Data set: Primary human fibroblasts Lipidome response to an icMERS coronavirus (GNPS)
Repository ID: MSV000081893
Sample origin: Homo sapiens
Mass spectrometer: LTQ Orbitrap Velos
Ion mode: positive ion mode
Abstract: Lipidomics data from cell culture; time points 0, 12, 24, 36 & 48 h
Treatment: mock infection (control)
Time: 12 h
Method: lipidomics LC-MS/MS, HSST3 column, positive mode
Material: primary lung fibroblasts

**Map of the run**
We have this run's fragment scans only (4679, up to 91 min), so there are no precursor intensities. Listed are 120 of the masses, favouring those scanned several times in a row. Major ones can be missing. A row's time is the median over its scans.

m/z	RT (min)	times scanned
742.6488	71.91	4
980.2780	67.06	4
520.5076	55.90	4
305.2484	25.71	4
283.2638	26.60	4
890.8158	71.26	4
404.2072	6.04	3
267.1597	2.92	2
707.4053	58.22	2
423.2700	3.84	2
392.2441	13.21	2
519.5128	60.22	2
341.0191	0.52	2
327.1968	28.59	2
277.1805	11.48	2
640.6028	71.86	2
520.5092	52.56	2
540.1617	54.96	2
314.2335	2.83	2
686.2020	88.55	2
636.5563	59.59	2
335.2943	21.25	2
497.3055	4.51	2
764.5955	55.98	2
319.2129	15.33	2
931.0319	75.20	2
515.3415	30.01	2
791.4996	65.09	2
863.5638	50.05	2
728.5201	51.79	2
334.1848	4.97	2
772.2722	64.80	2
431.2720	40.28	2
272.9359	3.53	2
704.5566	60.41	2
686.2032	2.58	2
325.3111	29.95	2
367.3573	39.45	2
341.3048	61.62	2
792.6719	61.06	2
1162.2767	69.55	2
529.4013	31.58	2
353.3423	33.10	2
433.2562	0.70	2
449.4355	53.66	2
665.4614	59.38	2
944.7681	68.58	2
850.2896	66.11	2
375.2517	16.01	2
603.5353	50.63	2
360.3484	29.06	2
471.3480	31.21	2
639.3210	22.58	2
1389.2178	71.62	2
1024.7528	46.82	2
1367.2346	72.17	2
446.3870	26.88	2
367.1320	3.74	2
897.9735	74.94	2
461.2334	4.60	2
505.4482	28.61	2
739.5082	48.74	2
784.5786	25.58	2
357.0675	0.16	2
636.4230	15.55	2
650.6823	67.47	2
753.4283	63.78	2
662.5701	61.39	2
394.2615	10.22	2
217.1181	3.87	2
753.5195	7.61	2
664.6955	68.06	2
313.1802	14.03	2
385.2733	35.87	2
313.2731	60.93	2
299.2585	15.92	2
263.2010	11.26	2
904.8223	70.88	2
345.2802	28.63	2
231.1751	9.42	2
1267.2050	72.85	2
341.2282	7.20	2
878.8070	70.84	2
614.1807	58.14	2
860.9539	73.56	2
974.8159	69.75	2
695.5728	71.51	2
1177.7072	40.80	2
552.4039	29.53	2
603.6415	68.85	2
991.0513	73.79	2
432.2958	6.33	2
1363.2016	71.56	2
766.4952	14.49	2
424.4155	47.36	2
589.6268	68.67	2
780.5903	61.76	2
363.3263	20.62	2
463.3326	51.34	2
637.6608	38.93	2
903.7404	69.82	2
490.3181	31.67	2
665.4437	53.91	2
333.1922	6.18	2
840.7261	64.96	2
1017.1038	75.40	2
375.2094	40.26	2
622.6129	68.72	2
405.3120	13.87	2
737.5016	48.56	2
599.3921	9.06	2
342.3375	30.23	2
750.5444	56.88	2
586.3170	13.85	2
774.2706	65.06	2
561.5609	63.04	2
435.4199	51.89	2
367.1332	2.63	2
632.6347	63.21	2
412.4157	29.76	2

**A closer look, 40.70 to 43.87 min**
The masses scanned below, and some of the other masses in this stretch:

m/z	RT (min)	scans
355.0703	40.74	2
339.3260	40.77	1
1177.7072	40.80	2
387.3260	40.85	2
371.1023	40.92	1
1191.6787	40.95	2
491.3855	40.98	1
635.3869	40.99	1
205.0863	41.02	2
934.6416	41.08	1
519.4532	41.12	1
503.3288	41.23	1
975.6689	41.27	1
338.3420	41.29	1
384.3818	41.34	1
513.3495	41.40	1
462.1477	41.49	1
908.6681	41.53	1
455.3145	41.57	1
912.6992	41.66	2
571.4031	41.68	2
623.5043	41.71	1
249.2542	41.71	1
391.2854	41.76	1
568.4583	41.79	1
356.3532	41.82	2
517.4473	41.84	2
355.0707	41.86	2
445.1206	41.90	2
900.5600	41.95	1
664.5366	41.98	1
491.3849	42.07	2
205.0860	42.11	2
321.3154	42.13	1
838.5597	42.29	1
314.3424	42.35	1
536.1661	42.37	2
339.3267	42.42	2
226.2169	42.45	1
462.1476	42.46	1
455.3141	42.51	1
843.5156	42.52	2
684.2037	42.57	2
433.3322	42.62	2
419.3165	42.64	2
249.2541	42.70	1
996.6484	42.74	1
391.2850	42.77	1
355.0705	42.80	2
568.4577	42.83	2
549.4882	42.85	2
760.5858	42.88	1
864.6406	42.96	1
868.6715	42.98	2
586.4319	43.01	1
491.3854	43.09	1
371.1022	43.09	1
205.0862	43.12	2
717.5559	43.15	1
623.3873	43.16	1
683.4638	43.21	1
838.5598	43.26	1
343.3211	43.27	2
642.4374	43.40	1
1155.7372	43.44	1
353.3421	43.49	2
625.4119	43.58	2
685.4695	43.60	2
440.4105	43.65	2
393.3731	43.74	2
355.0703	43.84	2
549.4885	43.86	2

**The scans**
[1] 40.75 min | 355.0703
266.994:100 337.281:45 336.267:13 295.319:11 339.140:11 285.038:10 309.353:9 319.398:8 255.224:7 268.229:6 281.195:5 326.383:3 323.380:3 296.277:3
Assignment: Likely siloxane background ion. A better scan would help confirm this.

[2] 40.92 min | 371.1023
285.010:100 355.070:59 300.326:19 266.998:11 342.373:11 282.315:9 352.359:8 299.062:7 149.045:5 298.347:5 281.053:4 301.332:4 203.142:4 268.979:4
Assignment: Likely siloxane background ion. A better scan would help confirm this.

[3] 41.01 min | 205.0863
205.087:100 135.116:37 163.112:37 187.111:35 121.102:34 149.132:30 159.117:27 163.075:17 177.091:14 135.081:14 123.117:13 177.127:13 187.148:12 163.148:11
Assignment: Composition C12H13O3+; not identified further. A better scan would help confirm this.

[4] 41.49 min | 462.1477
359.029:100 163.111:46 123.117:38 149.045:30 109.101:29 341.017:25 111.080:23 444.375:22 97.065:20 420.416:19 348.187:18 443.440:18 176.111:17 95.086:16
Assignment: Tentative composition C22H30ClNNaO4S+.
Peak formulas, by exact mass:
- 95.086 C7H11+
- 97.065 C6H9O+
- 109.101 C8H13+
- 111.080 C7H11O+
- 123.117 C9H15+
- 163.111 C11H15O+
- 176.111 C8H18NOS+
- 348.187 C21H29ClO2+•
Structure candidates for C22H30ClNO4S [M+Na]+, most likely first:
- Cc1cc(Cl)ccc1S(=O)(=O)NCC1C2CCC(CC2)C1C=CCCCC(=O)O, p=0.34
- not listed, p=0.66

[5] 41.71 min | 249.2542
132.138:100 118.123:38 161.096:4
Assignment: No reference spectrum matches. No formula scored well. Fragments with one fitting formula: 132.138 C7H18NO+, 118.123 C6H16NO+.

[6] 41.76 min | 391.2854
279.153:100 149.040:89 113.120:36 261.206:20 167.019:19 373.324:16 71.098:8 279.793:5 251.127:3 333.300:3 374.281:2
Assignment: Tentative composition C24H39O4+. Some main peaks are unassigned, so the spectrum may be mixed.

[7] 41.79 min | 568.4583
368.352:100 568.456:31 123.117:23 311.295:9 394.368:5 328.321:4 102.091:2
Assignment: C33H62NO6+; most likely C33H61NO6 as [M+H]+. No structure assigned.
Peak formulas, by exact mass:
- 123.117 C9H15+
- 311.295 C20H39O2+
- 328.321 C20H42NO2+
- 368.352 C23H46NO2+
- 394.368 C25H48NO2+
- 568.456 C33H62NO6+ (precursor)
Structure candidates for C33H61NO6 [M+H]+, most likely first:
- CCCCCCCCCCCCCCCCCC(=O)OCCN1C(C)(C)CC(OC(=O)CCC(=O)O)CC1(C)C (in silico), p=0.21
- not listed, p=0.79

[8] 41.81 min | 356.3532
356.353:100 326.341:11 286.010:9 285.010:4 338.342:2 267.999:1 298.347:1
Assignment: C22H46NO2+; most likely C22H45NO2 as [M+H]+. No structure assigned.

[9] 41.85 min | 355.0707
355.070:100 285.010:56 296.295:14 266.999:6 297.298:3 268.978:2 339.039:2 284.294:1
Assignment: Likely siloxane background ion.

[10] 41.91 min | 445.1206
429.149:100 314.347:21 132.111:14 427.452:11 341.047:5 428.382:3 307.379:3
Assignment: Likely siloxane background ion. A better scan would help confirm this.

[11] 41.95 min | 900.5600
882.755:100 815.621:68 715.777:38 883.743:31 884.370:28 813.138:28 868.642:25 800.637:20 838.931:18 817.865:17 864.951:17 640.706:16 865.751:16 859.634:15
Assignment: Tentative composition C47H83NO13P+. Another ion of the same compound would help confirm this. Some main peaks are unassigned, so the spectrum may be mixed.

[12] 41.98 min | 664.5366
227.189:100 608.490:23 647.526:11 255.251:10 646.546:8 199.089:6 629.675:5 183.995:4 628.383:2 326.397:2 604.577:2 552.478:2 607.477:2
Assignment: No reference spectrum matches. Tentative formulas, best first: C36H74NO9+ 0.10.

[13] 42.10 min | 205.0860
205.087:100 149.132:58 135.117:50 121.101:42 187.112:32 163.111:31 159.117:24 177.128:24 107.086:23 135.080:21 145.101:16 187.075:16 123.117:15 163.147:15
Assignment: Composition C12H13O3+; not identified further.

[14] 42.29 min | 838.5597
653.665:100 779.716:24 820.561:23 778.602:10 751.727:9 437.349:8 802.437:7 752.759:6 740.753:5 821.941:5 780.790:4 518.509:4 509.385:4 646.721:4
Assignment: Composition C46H81NO10P+; not identified further. A better scan would help confirm this. Some main peaks are unassigned, so the spectrum may be mixed.

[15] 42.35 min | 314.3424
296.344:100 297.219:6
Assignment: Tentative composition C20H44NO+. Some main peaks are unassigned, so the spectrum may be mixed.

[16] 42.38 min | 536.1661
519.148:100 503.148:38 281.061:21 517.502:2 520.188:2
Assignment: Likely siloxane background ion. A better scan would help confirm this.

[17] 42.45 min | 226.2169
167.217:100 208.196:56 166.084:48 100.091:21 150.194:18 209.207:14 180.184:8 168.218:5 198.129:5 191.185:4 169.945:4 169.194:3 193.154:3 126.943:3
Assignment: Tentative composition C14H28NO+. A better scan would help confirm this. Some main peaks are unassigned, so the spectrum may be mixed.

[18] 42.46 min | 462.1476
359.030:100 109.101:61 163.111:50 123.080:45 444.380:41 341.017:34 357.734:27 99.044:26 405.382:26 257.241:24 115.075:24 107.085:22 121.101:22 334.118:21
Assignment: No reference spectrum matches. No formula scored well. Fragments with one fitting formula: 121.101 C9H13+, 109.101 C8H13+, 107.085 C8H11+.

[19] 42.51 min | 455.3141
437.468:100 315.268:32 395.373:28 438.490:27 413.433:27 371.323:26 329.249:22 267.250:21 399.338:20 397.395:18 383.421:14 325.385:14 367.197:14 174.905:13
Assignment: Tentative composition C27H44NaO4+. A better scan would help confirm this.

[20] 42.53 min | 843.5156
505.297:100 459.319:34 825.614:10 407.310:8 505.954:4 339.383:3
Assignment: Tentative composition C46H77NaO10P+. A better scan would help confirm this.

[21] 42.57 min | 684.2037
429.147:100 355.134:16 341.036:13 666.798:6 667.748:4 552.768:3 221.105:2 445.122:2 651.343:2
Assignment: Likely siloxane background ion. A better scan would help confirm this.

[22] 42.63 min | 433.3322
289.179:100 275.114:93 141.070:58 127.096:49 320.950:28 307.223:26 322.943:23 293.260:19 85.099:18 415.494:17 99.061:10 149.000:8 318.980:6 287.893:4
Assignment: Tentative composition C27H45O4+. Some main peaks are unassigned, so the spectrum may be mixed.

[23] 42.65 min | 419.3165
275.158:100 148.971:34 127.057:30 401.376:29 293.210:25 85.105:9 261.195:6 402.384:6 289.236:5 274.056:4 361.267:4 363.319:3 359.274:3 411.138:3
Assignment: Tentative composition C26H43O4+. Some main peaks are unassigned, so the spectrum may be mixed.

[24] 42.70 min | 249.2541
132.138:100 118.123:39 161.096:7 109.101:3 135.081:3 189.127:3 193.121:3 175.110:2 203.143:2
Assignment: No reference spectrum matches. No formula scored well. Fragments with one fitting formula: 132.138 C7H18NO+, 118.123 C6H16NO+.

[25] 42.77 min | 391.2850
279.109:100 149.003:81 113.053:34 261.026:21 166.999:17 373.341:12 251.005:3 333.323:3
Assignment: Tentative composition C24H39O4+. A better scan would help confirm this. Some main peaks are unassigned, so the spectrum may be mixed.

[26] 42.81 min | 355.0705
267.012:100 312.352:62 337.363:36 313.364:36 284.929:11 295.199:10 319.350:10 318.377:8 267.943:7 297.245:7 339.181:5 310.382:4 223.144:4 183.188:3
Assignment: Likely siloxane background ion. A better scan would help confirm this.

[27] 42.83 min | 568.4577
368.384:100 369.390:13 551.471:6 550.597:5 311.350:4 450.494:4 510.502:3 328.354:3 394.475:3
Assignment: Tentative composition C33H62NO6+. A better scan would help confirm this.

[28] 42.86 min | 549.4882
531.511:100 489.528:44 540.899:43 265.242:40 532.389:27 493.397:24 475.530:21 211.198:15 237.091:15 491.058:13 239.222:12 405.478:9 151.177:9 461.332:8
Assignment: Composition C35H65O4+; not identified further. A better scan would help confirm this. Some main peaks are unassigned, so the spectrum may be mixed.

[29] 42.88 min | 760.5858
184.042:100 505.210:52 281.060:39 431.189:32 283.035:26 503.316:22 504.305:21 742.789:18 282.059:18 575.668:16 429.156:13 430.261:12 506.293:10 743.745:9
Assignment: Composition C42H83NO8P+; not identified further.

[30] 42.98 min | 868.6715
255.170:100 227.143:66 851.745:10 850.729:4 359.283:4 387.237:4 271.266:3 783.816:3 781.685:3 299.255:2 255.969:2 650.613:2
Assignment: Composition C46H94NO13+; not identified further. A better scan would help confirm this. Some main peaks are unassigned, so the spectrum may be mixed.

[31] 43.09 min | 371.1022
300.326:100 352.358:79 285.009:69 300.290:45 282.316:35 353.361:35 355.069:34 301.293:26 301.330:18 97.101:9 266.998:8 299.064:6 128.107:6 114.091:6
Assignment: Likely siloxane background ion. A better scan would help confirm this.

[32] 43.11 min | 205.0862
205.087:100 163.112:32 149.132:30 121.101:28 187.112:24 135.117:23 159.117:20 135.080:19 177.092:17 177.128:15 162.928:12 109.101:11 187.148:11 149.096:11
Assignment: Tentative composition C12H13O3+.

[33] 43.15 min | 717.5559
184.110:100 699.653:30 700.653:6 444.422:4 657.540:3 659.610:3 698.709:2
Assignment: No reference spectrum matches. Tentative formulas, best first: C39H78N2O7P+ 0.09.

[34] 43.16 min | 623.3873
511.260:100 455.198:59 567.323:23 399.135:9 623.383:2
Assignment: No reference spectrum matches. Tentative formulas, best first: C45H51O2+ 0.16. Mass differences fit C4H8 to 567.323.

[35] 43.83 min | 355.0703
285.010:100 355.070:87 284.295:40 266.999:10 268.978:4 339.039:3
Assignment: Likely siloxane background ion.

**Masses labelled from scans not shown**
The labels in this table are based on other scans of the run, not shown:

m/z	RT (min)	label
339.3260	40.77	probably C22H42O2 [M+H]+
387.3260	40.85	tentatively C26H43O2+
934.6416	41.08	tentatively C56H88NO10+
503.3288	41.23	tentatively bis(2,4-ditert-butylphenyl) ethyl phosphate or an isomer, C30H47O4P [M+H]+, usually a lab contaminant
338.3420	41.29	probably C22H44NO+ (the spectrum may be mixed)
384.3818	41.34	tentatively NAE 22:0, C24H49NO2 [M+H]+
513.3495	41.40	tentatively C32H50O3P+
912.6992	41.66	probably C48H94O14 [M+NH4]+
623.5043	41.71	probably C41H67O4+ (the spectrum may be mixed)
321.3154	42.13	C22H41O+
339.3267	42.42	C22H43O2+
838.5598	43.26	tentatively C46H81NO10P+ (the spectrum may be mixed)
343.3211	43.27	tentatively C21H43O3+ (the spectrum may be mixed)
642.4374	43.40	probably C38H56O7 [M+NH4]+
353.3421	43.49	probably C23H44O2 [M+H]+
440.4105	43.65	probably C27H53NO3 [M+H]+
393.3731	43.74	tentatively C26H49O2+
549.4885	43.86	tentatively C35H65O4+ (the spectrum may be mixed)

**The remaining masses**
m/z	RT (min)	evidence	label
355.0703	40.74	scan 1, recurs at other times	probably a siloxane background ion (perhaps background, or a peak's tail)
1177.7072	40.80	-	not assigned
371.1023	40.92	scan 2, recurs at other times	probably a siloxane background ion (perhaps background, or a peak's tail)
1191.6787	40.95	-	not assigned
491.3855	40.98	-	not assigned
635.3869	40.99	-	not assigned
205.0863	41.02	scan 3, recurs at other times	probably C12H13O3+ (perhaps background, or a peak's tail)
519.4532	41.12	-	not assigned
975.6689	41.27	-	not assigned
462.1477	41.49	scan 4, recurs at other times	tentatively C22H30ClNNaO4S+ (perhaps background, or a peak's tail)
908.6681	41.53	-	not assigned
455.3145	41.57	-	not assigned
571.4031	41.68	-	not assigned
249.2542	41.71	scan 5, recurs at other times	not assigned (perhaps background, or a peak's tail)
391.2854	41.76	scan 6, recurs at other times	tentatively C24H39O4+ (the spectrum may be mixed) (perhaps background, or a peak's tail)
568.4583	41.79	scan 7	probably C33H61NO6 [M+H]+
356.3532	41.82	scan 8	probably C22H45NO2 [M+H]+
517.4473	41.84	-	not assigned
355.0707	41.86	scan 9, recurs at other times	probably a siloxane background ion (perhaps background, or a peak's tail)
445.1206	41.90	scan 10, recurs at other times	probably a siloxane background ion (perhaps background, or a peak's tail)
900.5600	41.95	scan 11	tentatively C47H83NO13P+ (the spectrum may be mixed)
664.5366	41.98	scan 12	not assigned
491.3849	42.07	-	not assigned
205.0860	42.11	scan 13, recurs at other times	probably C12H13O3+ (perhaps background, or a peak's tail)
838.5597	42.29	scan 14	probably C46H81NO10P+ (the spectrum may be mixed)
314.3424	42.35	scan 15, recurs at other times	tentatively C20H44NO+ (the spectrum may be mixed) (perhaps background, or a peak's tail)
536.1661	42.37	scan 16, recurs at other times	probably a siloxane background ion (perhaps background, or a peak's tail)
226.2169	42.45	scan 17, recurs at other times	tentatively C14H28NO+ (the spectrum may be mixed) (perhaps background, or a peak's tail)
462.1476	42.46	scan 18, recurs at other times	not assigned (perhaps background, or a peak's tail)
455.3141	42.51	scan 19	tentatively C27H44NaO4+
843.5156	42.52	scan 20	tentatively C46H77NaO10P+
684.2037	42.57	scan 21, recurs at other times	probably a siloxane background ion (perhaps background, or a peak's tail)
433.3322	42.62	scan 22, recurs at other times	tentatively C27H45O4+ (the spectrum may be mixed) (perhaps background, or a peak's tail)
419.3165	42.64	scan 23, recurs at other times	tentatively C26H43O4+ (the spectrum may be mixed) (perhaps background, or a peak's tail)
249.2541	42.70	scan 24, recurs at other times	not assigned (perhaps background, or a peak's tail)
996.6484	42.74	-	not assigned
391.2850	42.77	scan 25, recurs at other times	tentatively C24H39O4+ (the spectrum may be mixed) (perhaps background, or a peak's tail)
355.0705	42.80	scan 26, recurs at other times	probably a siloxane background ion (perhaps background, or a peak's tail)
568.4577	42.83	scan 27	tentatively C33H62NO6+
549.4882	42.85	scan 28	probably C35H65O4+ (the spectrum may be mixed)
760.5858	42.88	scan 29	probably C42H83NO8P+
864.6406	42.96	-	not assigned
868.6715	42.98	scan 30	probably C46H94NO13+ (the spectrum may be mixed)
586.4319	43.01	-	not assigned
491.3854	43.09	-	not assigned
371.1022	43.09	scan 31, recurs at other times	probably a siloxane background ion (perhaps background, or a peak's tail)
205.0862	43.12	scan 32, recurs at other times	tentatively C12H13O3+ (perhaps background, or a peak's tail)
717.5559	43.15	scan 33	not assigned
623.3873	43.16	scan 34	not assigned
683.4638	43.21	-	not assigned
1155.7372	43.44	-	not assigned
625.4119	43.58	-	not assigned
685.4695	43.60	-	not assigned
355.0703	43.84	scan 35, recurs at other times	probably a siloxane background ion (perhaps background, or a peak's tail)